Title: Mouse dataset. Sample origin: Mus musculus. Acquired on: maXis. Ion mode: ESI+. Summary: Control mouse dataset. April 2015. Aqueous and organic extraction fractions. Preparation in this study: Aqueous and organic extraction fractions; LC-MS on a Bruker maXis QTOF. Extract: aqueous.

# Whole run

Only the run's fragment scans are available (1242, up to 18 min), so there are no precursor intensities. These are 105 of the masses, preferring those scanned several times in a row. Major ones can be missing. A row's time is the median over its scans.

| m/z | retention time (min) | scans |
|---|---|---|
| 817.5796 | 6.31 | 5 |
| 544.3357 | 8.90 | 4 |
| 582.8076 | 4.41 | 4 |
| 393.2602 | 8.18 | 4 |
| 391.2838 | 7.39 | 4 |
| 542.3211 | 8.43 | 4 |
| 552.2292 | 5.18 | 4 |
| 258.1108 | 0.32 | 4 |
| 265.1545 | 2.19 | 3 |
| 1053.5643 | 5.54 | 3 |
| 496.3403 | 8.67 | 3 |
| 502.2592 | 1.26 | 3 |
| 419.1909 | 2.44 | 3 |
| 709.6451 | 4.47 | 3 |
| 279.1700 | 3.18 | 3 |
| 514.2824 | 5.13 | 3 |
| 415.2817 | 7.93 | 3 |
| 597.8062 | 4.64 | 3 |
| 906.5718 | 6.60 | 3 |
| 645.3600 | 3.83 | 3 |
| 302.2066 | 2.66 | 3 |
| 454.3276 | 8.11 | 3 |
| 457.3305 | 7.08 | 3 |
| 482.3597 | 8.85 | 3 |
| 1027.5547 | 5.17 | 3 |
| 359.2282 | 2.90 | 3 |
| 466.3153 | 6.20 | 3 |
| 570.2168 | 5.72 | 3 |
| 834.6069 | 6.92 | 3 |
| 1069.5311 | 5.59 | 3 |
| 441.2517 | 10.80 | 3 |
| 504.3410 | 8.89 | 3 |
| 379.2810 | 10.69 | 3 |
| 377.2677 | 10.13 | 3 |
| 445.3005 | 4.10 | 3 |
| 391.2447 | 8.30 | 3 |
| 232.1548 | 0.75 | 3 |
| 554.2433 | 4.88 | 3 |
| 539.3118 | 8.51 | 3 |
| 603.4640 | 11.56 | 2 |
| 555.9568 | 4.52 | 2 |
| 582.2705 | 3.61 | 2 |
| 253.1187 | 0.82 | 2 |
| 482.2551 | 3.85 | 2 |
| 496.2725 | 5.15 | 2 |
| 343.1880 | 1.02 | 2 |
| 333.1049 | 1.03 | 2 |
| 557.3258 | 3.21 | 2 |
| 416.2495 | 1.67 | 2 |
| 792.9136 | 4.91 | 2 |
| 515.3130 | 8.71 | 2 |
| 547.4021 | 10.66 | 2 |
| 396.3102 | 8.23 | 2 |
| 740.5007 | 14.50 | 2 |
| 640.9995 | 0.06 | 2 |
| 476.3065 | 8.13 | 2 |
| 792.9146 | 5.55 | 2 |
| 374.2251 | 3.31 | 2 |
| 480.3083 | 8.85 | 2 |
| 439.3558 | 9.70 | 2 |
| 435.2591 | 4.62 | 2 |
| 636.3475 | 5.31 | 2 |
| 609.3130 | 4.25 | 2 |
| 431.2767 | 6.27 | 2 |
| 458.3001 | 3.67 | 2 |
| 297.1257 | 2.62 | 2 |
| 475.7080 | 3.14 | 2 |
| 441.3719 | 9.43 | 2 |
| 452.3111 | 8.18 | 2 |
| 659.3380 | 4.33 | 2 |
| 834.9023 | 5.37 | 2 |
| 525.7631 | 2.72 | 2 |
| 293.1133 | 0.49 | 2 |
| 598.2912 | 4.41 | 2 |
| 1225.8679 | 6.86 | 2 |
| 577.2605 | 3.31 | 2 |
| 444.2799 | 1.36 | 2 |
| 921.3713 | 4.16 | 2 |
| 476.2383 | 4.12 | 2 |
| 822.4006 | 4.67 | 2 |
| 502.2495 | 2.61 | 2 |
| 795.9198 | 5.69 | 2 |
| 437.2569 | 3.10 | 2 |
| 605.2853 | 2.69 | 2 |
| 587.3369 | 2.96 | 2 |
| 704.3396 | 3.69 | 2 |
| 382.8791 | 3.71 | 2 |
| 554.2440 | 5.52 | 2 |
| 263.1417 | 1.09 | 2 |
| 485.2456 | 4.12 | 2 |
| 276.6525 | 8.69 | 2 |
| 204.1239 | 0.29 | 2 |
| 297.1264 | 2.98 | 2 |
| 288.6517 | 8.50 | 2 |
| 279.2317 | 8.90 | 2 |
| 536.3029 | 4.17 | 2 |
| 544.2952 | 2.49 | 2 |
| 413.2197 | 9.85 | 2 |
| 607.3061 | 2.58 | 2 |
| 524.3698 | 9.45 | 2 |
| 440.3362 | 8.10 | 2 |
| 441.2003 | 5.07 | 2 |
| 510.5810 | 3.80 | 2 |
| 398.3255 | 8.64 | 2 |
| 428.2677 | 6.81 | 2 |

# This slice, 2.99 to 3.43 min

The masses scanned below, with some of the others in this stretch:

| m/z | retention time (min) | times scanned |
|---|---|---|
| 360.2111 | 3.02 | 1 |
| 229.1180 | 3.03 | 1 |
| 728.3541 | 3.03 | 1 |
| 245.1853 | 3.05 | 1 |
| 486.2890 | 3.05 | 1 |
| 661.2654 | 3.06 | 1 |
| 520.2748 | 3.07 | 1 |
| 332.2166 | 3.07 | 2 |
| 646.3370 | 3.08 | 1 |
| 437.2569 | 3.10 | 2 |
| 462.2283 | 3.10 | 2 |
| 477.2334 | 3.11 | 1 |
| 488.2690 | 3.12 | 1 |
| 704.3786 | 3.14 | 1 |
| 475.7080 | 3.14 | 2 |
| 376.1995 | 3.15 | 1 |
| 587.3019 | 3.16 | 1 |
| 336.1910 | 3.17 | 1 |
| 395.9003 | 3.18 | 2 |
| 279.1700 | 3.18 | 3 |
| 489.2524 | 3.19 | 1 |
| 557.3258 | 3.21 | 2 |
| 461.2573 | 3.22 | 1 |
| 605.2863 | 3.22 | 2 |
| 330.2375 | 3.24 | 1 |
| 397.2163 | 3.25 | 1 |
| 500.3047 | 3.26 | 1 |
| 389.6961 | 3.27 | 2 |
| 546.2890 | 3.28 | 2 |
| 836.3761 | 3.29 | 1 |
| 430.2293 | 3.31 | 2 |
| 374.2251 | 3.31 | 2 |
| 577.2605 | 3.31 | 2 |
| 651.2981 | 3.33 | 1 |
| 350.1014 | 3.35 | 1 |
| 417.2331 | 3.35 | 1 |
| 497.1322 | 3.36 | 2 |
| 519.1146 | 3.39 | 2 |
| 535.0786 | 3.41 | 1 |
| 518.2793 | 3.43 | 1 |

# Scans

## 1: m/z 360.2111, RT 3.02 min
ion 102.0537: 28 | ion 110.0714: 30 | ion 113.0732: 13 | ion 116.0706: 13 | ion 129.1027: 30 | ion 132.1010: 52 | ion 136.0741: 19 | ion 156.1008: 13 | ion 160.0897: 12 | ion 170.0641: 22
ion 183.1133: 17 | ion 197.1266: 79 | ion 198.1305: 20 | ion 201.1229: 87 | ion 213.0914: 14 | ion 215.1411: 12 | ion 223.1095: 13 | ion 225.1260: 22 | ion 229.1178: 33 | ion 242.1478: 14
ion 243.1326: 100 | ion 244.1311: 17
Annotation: C16H30N3O6+; most likely C16H29N3O6 as [M+H]+. No structure assigned.
Fragment ions:
- m/z 102.0537 C4H8NO2+
- m/z 110.0714 C5H8N3+
- m/z 116.0706 C5H10NO2+
- m/z 129.1027 C6H13N2O+
- m/z 132.1010 C6H14NO2+
- m/z 136.0741 C8H10NO+
- m/z 156.1008 C8H14NO2+
- m/z 170.0641 C4H12NO6+
- m/z 183.1133 C9H15N2O2+
- m/z 197.1266 C10H17N2O2+
- m/z 201.1229 C9H17N2O3+
- m/z 213.0914 C14H13O2+
- m/z 229.1178 C10H17N2O4+
- m/z 242.1478 C11H20N3O3+
- m/z 243.1326 C11H19N2O4+
- m/z 244.1311 C15H18NO2+
Chance of each structure for C16H29N3O6 [M+H]+:
- Val-Glu-Leu, CC(C)CC(NC(=O)C(CCC(=O)O)NC(=O)C(N)C(C)C)C(=O)O, p=0.06
- Val-Glu-Ile, CCC(C)C(NC(=O)C(CCC(=O)O)NC(=O)C(N)C(C)C)C(=O)O, p=0.06
- Glu-Val-Leu, CC(C)CC(NC(=O)C(NC(=O)C(N)CCC(=O)O)C(C)C)C(=O)O, p=0.05
- Glu-Val-Ile, CCC(C)C(NC(=O)C(NC(=O)C(N)CCC(=O)O)C(C)C)C(=O)O, p=0.04
- none of these, p=0.79

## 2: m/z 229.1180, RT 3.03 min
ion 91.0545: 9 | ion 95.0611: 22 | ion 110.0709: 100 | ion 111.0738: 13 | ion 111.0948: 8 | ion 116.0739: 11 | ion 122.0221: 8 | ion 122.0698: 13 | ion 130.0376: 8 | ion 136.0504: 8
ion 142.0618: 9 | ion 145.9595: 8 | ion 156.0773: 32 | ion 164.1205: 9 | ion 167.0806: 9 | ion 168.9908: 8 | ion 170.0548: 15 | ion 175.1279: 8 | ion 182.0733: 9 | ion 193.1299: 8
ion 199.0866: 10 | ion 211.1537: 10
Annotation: Low-mass fragments fit 95.0611 C5H7N2+, 91.0545 C7H7+. Ranked ion formulas (unconfirmed): C10H17N2O4+, score 0.17. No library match.

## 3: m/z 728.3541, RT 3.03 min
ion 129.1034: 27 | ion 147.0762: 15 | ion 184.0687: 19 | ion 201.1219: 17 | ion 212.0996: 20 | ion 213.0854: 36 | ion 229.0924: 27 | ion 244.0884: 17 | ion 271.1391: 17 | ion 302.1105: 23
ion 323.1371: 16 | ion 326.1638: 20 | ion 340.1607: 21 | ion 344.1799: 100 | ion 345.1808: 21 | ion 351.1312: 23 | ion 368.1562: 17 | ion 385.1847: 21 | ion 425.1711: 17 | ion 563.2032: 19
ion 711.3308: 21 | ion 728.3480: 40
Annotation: Precursor loses NH3 to 711.3308. Ranked ion formulas (unconfirmed): C34H54N3O14+, score 0.11. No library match.

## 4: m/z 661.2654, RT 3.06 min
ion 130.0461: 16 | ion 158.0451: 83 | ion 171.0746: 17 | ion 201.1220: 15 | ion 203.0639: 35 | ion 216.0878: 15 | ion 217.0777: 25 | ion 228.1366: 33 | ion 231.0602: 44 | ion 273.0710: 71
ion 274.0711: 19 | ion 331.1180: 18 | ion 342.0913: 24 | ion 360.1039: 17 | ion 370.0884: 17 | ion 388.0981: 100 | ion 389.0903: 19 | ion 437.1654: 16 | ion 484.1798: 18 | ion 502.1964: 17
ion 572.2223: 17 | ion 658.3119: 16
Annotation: Ranked ion formulas (unconfirmed): C41H38N2NaO5+, score 0.13. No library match.

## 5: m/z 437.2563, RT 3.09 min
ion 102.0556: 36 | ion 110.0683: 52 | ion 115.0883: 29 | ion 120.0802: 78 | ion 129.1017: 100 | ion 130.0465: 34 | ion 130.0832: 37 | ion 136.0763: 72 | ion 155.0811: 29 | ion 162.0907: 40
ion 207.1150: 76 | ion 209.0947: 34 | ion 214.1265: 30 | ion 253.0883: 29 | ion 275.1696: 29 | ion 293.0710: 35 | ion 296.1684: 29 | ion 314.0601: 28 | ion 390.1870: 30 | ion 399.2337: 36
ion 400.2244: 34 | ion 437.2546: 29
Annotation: Low-mass fragments fit 136.0763 C8H10NO+, 102.0556 C4H8NO2+. Possible markers: 136.0763 (tyrosine immonium). No confident formula. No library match.

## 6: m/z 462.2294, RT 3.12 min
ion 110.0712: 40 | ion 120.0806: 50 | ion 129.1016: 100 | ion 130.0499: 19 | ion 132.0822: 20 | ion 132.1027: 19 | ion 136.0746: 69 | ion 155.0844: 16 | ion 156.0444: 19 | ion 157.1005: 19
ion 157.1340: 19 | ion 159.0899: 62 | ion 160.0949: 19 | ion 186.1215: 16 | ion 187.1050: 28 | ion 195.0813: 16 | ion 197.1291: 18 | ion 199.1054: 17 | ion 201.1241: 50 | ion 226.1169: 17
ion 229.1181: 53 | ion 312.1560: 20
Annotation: Low-mass fragments fit 157.1340 C8H17N2O+, 132.1027 C6H14NO2+, 120.0806 C8H10N+. Possible markers: 120.0806 (phenylalanine immonium). No confident formula. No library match.

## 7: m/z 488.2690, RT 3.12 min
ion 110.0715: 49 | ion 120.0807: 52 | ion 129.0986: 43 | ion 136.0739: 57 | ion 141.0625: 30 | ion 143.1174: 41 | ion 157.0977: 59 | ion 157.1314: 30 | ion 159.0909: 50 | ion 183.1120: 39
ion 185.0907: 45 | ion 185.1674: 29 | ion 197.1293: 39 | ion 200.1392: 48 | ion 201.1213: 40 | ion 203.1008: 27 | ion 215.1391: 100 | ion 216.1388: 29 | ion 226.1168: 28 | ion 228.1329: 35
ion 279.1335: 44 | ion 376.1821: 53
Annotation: Low-mass fragments fit 120.0807 C8H10N+. Possible markers: 120.0807 (phenylalanine immonium). No confident formula. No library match.

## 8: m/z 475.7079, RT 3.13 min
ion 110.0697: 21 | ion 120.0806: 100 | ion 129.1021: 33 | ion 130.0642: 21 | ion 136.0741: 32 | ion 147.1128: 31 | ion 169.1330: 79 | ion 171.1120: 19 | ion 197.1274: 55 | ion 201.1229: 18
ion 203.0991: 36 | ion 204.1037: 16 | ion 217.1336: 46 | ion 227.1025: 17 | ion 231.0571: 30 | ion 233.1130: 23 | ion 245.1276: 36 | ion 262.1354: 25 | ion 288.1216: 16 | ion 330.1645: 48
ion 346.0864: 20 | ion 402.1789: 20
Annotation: Low-mass fragments fit 120.0806 C8H10N+. Possible markers: 120.0806 (phenylalanine immonium). No confident formula. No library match.

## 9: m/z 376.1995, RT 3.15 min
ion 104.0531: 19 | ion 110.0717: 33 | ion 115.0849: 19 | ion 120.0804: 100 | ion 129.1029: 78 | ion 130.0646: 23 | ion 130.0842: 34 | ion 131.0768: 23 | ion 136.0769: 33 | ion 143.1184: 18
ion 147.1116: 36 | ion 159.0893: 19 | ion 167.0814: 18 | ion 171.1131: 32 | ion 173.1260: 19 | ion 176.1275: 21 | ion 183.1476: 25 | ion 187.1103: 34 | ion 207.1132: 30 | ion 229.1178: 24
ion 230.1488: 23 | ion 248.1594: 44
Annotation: Low-mass fragments fit 143.1184 C7H15N2O+, 129.1029 C6H13N2O+, 120.0804 C8H10N+, 115.0849 C5H11N2O+. Possible markers: 120.0804 (phenylalanine immonium). No confident formula. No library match.

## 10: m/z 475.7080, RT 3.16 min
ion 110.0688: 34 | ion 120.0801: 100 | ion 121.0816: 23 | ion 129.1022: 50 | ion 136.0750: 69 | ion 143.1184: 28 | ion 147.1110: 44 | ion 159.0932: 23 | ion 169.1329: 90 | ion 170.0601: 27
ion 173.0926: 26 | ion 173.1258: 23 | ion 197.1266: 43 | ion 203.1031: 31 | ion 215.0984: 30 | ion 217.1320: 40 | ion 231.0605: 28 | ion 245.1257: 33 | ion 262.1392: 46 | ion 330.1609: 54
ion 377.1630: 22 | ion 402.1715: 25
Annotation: Low-mass fragments fit 147.1110 C6H15N2O2+, 143.1184 C7H15N2O+. No confident formula. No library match.

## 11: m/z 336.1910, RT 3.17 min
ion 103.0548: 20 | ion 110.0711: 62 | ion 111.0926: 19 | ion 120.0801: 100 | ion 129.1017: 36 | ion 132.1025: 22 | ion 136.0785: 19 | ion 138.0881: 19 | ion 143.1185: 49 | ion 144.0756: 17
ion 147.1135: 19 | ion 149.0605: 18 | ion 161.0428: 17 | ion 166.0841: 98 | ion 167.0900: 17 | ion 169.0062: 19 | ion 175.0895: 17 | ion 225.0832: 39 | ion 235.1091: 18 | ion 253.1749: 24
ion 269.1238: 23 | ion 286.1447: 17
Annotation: Ion formula probably C17H26N3O4+.
Fragment ions:
- m/z 103.0548 C8H7+
- m/z 110.0711 C5H8N3+
- m/z 111.0926 C6H11N2+
- m/z 120.0801 C8H10N+
- m/z 129.1017 C6H13N2O+
- m/z 132.1025 C6H14NO2+
- m/z 138.0881 C3H12N3O3+
- m/z 143.1185 C7H15N2O+
- m/z 144.0756 C5H10N3O2+
- m/z 147.1135 C6H15N2O2+
- m/z 149.0605 C9H9O2+
Chance of each structure for C17H25N3O4 [M+H]+:
- Gly-Leu-Phe, CC(C)CC(NC(=O)CN)C(=O)NC(Cc1ccccc1)C(=O)O, p=0.34
- none of these, p=0.66

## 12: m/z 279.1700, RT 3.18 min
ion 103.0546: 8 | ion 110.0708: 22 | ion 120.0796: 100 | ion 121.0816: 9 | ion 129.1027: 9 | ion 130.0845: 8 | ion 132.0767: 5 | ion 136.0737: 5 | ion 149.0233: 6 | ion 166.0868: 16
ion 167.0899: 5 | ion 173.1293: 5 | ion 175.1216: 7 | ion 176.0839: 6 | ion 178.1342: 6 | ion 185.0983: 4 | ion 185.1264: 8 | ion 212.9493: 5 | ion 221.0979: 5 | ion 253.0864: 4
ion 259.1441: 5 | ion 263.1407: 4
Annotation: C15H23N2O3+; most likely C15H22N2O3 as [M+H]+. No structure assigned.
Fragment ions:
- m/z 103.0546 C8H7+
- m/z 120.0796 C8H10N+
- m/z 129.1027 C6H13N2O+
- m/z 130.0845 C6H12NO2+
- m/z 149.0233 C8H5O3+
- m/z 166.0868 C9H12NO2+
- m/z 173.1293 C8H17N2O2+
- m/z 175.1216 C11H15N2+
- m/z 185.1264 C9H17N2O2+ loss of C6H6O
- m/z 263.1407 C14H19N2O3+ loss of CH4
Chance of each structure for C15H22N2O3 [M+H]+:
- H-Leu-Phe-OH, CC(C)CC(N)C(=O)NC(Cc1ccccc1)C(=O)O, p=0.11
- 2-(6-aminohexanoylamino)-3-phenylpropanoic acid, NCCCCCC(=O)NC(Cc1ccccc1)C(=O)O (in silico), p=0.07
- H-Ile-Phe, CCC(C)C(N)C(=O)NC(Cc1ccccc1)C(=O)O, p=0.04
- H-Phe-Leu-OH, CC(C)CC(NC(=O)C(N)Cc1ccccc1)C(=O)O, p=0.03
- none of these, p=0.75

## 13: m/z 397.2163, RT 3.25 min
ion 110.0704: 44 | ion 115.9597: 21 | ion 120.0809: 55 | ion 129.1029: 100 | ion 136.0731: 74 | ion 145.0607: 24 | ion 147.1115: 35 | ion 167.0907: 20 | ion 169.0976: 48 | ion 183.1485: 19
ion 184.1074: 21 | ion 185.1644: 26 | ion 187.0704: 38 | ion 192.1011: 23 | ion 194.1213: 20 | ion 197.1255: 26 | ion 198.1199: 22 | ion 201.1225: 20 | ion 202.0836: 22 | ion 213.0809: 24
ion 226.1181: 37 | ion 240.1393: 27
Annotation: Low-mass fragments fit 147.1115 C6H15N2O2+, 129.1029 C6H13N2O+, 120.0809 C8H10N+. Possible markers: 120.0809 (phenylalanine immonium). No confident formula. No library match.

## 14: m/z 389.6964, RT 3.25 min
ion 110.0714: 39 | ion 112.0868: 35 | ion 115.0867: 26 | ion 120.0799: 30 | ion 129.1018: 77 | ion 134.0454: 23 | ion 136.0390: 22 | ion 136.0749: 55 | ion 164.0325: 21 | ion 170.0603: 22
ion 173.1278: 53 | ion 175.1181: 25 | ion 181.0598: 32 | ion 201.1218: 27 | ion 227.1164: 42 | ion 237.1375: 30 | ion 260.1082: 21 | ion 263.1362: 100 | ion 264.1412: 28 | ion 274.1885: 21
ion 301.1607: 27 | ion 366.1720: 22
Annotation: Low-mass fragments fit 115.0867 C5H11N2O+. No confident formula. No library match.

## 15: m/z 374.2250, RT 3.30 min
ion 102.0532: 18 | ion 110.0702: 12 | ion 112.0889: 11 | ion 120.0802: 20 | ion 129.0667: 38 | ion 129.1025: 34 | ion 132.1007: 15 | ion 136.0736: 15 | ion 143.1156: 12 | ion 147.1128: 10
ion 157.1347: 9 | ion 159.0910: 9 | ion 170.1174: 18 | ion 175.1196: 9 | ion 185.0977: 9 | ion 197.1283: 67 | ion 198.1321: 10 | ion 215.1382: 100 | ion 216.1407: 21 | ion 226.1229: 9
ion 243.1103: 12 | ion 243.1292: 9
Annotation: Low-mass fragments fit 102.0532 C4H8NO2+. No confident formula. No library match.

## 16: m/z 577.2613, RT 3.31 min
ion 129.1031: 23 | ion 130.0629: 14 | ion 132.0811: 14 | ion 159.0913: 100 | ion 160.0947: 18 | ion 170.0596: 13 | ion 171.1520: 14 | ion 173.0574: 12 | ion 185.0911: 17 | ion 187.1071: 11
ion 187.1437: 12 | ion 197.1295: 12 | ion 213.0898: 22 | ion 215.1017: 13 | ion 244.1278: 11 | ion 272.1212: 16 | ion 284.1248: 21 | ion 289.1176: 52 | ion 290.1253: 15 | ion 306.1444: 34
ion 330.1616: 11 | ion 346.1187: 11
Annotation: Low-mass fragments fit 132.0811 C9H10N+, 129.1031 C6H13N2O+. No confident formula. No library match.

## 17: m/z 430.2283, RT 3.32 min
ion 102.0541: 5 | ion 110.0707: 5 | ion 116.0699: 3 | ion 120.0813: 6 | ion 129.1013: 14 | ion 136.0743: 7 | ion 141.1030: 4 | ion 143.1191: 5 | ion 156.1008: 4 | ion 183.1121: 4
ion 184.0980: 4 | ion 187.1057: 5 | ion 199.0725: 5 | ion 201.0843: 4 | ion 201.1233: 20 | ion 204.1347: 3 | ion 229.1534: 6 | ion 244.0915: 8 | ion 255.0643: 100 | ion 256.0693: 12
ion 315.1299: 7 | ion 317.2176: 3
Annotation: Low-mass fragments fit 120.0813 C8H10N+, 102.0541 C4H8NO2+. No confident formula. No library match.

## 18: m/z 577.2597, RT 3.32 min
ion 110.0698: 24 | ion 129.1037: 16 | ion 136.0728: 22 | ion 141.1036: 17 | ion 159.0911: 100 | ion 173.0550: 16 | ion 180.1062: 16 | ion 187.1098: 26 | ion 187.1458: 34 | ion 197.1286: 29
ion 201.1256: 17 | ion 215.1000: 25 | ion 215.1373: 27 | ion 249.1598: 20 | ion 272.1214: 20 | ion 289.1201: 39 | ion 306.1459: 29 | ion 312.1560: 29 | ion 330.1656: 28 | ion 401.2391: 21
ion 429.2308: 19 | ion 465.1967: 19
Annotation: No confident formula. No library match.

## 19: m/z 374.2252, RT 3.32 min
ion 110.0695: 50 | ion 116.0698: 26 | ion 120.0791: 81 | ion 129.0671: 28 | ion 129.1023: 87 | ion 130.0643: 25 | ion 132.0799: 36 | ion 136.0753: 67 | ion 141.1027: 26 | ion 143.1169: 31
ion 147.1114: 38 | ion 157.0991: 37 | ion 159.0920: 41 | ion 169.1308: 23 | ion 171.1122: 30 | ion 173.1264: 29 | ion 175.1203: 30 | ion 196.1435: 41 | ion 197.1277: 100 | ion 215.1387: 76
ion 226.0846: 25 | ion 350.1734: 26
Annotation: Low-mass fragments fit 147.1114 C6H15N2O2+, 116.0698 C5H10NO2+. No confident formula. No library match.

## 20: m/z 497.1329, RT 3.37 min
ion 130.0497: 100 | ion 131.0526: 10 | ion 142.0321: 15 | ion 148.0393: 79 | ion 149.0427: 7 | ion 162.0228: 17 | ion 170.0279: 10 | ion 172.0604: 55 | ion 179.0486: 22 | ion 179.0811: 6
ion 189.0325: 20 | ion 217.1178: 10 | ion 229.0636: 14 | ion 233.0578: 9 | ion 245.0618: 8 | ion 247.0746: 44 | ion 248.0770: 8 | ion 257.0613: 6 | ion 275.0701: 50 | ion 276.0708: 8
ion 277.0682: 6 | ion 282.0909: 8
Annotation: C20H25N4O9S+; most likely C20H24N4O9S as [M+H]+. No structure assigned.
Fragment ions:
- m/z 130.0497 C5H8NO3+
- m/z 142.0321 C6H8NOS+
- m/z 148.0393 C8H6NO2+
- m/z 162.0228 C5H8NO3S+
- m/z 172.0604 C7H10NO4+
- m/z 179.0811 C9H11N2O2+
- m/z 217.1178 C9H17N2O4+
Chance of each structure for C20H24N4O9S [M+H]+:
- CC(=O)NC(CCC(=O)NC(CSC(=O)c1ccccc1NC=O)C(=O)NCC(=O)O)C(=O)O (in silico), p=0.10
- none of these, p=0.90

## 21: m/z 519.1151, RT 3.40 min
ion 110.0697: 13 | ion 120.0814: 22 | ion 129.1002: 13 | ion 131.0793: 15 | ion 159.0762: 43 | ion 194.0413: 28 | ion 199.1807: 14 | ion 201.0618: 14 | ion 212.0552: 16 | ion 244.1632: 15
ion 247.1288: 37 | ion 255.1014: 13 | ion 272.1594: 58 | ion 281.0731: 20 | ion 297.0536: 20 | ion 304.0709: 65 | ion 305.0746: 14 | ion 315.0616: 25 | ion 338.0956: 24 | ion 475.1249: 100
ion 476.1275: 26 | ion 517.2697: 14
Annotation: Elutes with scan 20, and together they fit one molecule, C20H24N4O9S, as [M+H]+ there and [M+Na]+ here. That would make the ion C20H24N4NaO9S+.
Fragment ions:
- m/z 120.0814 C8H10N+
- m/z 212.0552 C9H10NO5+
- m/z 475.1249 C19H24N4NaO7S+ loss of CO2

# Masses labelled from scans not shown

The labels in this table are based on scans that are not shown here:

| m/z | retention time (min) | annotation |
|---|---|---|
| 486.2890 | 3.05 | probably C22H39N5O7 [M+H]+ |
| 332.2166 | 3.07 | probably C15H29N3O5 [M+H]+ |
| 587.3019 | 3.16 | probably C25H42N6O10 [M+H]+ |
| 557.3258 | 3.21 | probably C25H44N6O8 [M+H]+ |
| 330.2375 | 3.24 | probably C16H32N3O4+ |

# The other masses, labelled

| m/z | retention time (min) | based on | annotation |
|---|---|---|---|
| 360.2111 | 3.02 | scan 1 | probably C16H29N3O6 [M+H]+ |
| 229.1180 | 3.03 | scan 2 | not assigned |
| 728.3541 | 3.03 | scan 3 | not assigned |
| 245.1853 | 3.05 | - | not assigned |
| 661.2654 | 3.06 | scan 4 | not assigned |
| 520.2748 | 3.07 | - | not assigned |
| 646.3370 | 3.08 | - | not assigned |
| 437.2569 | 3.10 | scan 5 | not assigned |
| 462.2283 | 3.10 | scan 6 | not assigned |
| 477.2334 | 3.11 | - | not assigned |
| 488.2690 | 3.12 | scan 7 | not assigned |
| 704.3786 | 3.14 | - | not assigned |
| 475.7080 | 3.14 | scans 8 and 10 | not assigned |
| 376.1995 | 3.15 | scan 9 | not assigned |
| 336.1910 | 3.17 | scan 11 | tentatively C17H26N3O4+ |
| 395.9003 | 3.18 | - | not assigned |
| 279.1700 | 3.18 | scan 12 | probably C15H22N2O3 [M+H]+ |
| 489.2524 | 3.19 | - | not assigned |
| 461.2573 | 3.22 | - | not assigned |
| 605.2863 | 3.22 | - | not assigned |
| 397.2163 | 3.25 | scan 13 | not assigned |
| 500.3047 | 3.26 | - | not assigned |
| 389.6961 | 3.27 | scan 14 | not assigned |
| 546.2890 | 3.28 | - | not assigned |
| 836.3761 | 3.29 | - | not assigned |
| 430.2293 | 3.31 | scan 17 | not assigned |
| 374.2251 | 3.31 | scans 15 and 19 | not assigned |
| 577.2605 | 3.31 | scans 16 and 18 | not assigned |
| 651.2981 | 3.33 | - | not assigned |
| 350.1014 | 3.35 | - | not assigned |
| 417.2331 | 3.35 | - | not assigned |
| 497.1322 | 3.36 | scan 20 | probably C20H24N4O9S [M+H]+ |
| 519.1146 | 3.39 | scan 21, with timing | probably [M+Na]+ of the molecule that gives 497.1322 (C20H24N4O9S) |
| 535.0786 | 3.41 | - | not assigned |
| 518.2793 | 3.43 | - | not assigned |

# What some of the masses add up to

- At 3.36 min, 2 masses probably come from one molecule, C20H24N4O9S: 497.1322 [M+H]+ and 519.1146 [M+Na]+.